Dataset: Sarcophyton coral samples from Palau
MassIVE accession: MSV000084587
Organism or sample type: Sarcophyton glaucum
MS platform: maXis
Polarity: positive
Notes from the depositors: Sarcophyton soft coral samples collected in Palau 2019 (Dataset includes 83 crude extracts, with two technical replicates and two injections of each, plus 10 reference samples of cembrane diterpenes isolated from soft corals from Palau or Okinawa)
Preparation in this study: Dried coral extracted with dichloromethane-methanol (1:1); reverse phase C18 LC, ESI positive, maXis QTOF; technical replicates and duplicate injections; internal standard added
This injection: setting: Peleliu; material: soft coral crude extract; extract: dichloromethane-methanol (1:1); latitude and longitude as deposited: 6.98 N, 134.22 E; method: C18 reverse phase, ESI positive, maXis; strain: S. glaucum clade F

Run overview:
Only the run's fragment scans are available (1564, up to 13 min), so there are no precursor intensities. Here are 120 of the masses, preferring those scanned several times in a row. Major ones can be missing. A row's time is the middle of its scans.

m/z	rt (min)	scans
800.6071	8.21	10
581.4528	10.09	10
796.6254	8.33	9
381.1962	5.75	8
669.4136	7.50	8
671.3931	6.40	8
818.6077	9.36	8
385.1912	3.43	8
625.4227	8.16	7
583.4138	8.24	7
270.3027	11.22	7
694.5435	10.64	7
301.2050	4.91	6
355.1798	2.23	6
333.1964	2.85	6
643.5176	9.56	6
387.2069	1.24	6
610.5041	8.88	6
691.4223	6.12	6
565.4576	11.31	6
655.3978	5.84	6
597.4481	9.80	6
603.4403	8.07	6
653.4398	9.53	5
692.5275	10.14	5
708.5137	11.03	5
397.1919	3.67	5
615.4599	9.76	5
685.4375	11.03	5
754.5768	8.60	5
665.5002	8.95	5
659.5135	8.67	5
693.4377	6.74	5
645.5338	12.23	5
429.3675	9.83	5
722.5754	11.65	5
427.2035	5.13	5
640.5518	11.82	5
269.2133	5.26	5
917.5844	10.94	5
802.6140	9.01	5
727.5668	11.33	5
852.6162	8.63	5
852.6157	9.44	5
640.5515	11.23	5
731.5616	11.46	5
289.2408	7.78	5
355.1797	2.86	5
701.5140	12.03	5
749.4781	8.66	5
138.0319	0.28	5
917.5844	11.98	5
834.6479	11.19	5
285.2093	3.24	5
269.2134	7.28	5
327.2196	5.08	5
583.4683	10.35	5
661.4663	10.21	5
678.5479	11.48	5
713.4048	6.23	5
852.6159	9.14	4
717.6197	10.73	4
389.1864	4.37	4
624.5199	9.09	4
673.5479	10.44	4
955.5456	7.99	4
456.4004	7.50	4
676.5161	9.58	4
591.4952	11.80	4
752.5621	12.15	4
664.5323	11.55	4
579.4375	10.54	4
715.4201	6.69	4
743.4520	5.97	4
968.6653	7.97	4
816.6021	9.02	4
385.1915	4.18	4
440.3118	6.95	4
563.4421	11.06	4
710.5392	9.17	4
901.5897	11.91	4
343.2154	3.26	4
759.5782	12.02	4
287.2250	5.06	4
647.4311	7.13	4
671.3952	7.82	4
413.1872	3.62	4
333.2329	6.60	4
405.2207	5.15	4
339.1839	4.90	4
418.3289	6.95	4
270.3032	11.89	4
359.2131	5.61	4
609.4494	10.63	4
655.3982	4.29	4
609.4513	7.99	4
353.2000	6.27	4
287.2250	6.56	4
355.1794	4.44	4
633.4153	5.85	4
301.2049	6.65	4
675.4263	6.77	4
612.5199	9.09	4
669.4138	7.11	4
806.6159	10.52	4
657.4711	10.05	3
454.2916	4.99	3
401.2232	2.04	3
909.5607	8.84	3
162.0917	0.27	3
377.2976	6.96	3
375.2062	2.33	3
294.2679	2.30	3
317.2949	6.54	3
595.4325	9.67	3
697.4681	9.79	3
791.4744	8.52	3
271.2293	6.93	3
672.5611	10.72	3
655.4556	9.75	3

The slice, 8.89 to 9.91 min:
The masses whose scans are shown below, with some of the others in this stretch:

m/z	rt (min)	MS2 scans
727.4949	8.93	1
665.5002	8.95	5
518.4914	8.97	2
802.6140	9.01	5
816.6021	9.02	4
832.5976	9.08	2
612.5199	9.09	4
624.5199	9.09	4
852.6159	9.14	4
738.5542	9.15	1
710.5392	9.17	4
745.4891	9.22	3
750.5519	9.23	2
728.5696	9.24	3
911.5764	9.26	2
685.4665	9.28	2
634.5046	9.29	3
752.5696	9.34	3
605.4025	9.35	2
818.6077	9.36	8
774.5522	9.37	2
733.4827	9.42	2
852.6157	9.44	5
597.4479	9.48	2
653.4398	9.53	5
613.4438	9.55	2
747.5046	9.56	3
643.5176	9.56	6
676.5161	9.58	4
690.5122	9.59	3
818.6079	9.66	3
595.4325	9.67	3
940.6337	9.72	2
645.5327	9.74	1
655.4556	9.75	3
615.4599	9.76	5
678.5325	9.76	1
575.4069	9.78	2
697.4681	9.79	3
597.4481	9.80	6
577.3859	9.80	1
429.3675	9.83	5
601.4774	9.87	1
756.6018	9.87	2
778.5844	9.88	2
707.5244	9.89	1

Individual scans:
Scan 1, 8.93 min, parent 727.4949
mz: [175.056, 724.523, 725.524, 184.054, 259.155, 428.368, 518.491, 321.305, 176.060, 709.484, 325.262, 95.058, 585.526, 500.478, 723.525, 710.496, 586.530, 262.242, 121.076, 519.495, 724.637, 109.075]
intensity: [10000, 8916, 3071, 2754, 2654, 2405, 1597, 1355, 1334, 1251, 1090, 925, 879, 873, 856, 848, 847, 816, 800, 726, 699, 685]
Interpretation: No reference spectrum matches. Formula: undetermined. Neutral losses: H2O to 709.484. By mass alone: 121.076 C7H9N2+.

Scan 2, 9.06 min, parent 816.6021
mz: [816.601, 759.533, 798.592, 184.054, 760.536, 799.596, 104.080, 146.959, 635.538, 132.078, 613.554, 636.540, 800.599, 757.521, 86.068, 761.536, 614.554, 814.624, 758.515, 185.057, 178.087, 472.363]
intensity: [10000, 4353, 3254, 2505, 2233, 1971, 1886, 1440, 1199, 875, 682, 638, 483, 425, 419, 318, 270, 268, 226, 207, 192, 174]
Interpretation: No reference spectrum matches. Formula: undetermined. Neutral losses: H2O to 798.592, C4H8 to 760.536.

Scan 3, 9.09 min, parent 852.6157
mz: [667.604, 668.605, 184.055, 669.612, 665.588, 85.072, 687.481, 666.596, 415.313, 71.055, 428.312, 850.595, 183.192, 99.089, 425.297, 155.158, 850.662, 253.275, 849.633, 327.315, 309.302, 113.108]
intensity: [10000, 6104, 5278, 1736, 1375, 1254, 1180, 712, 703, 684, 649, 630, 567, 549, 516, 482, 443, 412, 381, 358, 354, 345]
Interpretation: Ion formula probably C48H87NO9P+.

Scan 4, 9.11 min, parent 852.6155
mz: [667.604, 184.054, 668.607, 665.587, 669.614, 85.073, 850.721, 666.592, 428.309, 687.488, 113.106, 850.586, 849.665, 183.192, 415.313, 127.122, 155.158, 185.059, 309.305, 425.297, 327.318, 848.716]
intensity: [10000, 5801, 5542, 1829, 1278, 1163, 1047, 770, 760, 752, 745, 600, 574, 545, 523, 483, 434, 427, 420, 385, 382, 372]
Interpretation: Ion formula probably C48H87NO9P+.

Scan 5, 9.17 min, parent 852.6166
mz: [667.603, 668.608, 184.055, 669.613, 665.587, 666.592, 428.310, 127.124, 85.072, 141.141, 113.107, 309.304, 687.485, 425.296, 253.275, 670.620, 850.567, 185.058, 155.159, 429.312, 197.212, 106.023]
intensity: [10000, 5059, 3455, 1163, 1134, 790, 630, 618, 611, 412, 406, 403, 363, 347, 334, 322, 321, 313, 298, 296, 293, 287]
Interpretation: Ion formula probably C48H87NO9P+.
Annotated peaks:
- 668.608 = C41H83NO3P+
- 667.603 = C45H79O3+

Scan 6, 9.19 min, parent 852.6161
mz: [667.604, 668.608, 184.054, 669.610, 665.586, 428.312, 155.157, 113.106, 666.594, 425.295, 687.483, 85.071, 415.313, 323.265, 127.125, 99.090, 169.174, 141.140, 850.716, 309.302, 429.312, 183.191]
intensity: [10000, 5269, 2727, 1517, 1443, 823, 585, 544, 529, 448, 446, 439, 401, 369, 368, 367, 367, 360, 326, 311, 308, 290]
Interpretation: Ion formula probably C48H87NO9P+.
Annotated peaks:
- 668.608 = C41H83NO3P+
- 667.604 = C45H79O3+
- 666.594 = C41H81NO3P+

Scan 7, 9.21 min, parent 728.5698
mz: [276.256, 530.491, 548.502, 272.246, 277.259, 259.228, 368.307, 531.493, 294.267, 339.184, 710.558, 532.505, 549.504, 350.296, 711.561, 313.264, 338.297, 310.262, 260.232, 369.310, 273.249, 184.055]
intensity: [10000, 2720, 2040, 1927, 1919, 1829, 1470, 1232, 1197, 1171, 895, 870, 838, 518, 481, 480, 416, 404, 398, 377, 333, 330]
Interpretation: Ion formula probably C41H78NO9+. This scan alone may not settle the call. Much of the strong signal is not assigned to this ion.

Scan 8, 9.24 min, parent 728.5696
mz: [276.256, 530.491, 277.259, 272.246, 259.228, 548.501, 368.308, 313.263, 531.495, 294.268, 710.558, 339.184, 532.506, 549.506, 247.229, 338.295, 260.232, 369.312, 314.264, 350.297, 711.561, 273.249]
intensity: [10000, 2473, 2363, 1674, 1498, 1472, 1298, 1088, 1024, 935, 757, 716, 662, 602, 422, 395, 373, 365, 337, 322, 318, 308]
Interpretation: Ion formula probably C41H78NO9+. This scan alone may not settle the call. Much of the strong signal is not assigned to this ion.

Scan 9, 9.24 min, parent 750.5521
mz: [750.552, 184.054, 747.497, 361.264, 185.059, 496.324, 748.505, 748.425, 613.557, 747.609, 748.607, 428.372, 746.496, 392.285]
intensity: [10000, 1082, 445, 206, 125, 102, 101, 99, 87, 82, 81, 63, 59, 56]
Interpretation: Ion formula probably C41H77NNaO9+. This ion alone may not settle the call.

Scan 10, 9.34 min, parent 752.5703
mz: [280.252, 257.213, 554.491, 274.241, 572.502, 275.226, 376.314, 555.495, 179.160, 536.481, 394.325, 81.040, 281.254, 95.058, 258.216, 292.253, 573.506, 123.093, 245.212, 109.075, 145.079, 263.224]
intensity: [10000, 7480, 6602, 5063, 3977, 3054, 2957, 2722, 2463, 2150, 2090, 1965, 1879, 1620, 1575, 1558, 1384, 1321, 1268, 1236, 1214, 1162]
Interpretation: Ion formula probably C43H78NO9+. This ion alone may not settle the call.

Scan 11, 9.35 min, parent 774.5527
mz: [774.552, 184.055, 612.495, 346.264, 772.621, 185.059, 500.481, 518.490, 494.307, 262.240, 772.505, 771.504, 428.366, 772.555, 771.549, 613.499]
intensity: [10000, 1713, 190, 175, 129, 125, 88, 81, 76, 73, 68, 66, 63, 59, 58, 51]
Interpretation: Ion formula probably C43H77NNaO9+. This scan alone may not settle the call.

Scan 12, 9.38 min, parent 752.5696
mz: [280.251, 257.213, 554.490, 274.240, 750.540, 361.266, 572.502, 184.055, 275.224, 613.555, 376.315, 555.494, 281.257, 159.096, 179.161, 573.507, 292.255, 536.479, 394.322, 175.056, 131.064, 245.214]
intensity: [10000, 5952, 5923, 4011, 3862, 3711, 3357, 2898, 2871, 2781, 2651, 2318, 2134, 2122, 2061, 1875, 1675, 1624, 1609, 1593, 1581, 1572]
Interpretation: Ion formula probably C43H78NO9+. This ion alone may not settle the call.

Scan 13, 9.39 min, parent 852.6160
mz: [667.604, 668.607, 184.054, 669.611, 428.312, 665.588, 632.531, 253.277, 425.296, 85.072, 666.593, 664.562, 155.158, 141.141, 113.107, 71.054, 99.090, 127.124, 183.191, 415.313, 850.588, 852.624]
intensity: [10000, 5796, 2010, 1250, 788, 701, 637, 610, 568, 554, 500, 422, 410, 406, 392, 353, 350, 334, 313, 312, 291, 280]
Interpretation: Ion formula probably C48H87NO9P+.
Annotated peaks:
- 667.604 = C45H79O3+
- 666.593 = C41H81NO3P+
- 665.588 = C45H77O3+
- 664.562 = C37H79NO6P+

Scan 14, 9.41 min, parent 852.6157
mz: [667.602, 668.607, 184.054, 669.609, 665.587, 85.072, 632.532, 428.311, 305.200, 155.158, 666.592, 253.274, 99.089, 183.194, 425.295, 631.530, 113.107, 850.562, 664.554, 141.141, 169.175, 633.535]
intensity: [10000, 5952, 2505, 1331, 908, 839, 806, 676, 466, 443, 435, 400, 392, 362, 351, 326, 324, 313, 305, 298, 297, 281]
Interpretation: Ion formula probably C48H87NO9P+.
Annotated peaks:
- 667.602 = C45H79O3+
- 665.587 = C45H77O3+

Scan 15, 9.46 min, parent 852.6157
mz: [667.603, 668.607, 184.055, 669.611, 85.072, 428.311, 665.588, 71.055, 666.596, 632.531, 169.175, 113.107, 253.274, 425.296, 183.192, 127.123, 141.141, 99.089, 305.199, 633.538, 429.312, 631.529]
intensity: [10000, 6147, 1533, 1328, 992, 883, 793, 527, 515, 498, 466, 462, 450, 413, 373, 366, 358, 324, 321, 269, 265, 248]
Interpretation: Ion formula probably C48H87NO9P+.
Annotated peaks:
- 667.603 = C45H79O3+
- 666.596 = C41H81NO3P+
- 665.588 = C45H77O3+

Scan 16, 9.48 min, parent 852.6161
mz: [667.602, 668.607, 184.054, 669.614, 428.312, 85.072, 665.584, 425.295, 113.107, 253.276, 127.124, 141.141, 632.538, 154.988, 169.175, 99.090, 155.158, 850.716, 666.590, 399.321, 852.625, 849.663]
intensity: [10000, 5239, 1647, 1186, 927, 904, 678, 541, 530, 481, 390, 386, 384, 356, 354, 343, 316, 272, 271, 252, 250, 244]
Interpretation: Ion formula probably C48H87NO9P+.
Annotated peaks:
- 667.602 = C45H79O3+
- 665.584 = C38H82O6P+
- 428.312 = C20H47NO6P+

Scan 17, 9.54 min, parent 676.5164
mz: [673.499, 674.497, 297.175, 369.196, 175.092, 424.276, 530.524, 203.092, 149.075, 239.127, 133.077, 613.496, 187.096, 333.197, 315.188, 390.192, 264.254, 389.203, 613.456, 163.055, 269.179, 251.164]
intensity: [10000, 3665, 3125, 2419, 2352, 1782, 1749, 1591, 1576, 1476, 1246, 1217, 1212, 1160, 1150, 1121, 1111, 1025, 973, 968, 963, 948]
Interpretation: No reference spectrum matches. Formula: undetermined. By mass alone: 163.055 C13H7+.

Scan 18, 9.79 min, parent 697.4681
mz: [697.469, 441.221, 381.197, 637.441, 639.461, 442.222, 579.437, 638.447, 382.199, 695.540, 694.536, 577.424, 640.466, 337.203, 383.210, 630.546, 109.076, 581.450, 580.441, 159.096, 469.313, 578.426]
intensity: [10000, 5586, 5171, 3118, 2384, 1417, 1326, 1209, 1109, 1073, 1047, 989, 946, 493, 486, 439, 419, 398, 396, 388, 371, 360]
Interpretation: Ion formula probably C40H66NaO8+. This scan alone may not settle the call.

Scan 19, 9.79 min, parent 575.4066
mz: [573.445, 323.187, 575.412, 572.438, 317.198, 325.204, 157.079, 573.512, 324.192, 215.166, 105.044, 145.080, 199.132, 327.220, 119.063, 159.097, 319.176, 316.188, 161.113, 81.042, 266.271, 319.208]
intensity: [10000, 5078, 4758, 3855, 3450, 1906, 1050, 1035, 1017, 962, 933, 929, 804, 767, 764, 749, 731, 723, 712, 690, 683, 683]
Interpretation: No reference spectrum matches. Formula: undetermined. By mass alone: 105.044 C6H5N2+.

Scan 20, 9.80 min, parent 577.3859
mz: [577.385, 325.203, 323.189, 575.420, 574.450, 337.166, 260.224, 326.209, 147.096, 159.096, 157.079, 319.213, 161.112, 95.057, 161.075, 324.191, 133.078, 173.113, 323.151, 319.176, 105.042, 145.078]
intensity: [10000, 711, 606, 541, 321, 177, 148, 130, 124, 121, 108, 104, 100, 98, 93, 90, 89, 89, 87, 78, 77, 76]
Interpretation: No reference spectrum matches. Formula: undetermined.

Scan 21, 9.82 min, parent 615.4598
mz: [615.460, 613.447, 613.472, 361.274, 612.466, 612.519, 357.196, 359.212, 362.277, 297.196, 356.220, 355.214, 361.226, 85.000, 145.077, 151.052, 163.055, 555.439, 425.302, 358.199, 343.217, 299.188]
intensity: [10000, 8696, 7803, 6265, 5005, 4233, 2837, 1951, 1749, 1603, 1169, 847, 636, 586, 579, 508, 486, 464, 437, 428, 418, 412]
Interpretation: Ion formula probably C36H64NaO6+.

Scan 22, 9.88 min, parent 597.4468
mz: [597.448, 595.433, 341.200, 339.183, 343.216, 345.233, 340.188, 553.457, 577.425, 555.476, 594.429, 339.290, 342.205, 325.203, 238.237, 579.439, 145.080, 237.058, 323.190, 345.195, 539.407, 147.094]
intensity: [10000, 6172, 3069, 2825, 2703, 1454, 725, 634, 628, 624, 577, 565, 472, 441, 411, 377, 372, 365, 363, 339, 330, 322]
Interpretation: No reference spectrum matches. Ranked ion formulas (unconfirmed): C33H61N2O7+, score 0.24. Neutral losses: CO2 to 553.457.

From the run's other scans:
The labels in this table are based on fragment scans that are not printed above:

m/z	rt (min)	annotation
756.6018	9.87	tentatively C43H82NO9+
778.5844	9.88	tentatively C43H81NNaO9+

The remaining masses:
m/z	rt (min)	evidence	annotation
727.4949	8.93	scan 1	unknown
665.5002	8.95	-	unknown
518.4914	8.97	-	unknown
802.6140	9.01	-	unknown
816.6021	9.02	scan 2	unknown
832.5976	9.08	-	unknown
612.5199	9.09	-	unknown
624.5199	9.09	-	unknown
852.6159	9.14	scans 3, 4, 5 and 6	tentatively C48H87NO9P+
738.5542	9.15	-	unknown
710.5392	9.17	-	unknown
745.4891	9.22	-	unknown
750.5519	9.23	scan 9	tentatively C41H77NNaO9+
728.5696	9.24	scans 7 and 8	tentatively C41H78NO9+ (the spectrum may be mixed)
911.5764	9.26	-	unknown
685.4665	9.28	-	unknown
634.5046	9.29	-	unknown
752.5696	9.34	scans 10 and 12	tentatively C43H78NO9+
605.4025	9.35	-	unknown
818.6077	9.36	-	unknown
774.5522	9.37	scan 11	tentatively C43H77NNaO9+
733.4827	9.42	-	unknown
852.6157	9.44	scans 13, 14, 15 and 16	tentatively C48H87NO9P+
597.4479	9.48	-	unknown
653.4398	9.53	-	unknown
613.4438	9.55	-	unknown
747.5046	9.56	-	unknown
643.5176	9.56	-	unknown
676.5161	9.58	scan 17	unknown
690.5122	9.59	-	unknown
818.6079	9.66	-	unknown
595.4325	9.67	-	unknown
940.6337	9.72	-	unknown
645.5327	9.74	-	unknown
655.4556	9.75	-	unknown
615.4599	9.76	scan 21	tentatively C36H64NaO6+
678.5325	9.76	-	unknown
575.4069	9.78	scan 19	unknown
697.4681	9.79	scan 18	tentatively C40H66NaO8+
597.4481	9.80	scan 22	unknown
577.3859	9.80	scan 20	unknown
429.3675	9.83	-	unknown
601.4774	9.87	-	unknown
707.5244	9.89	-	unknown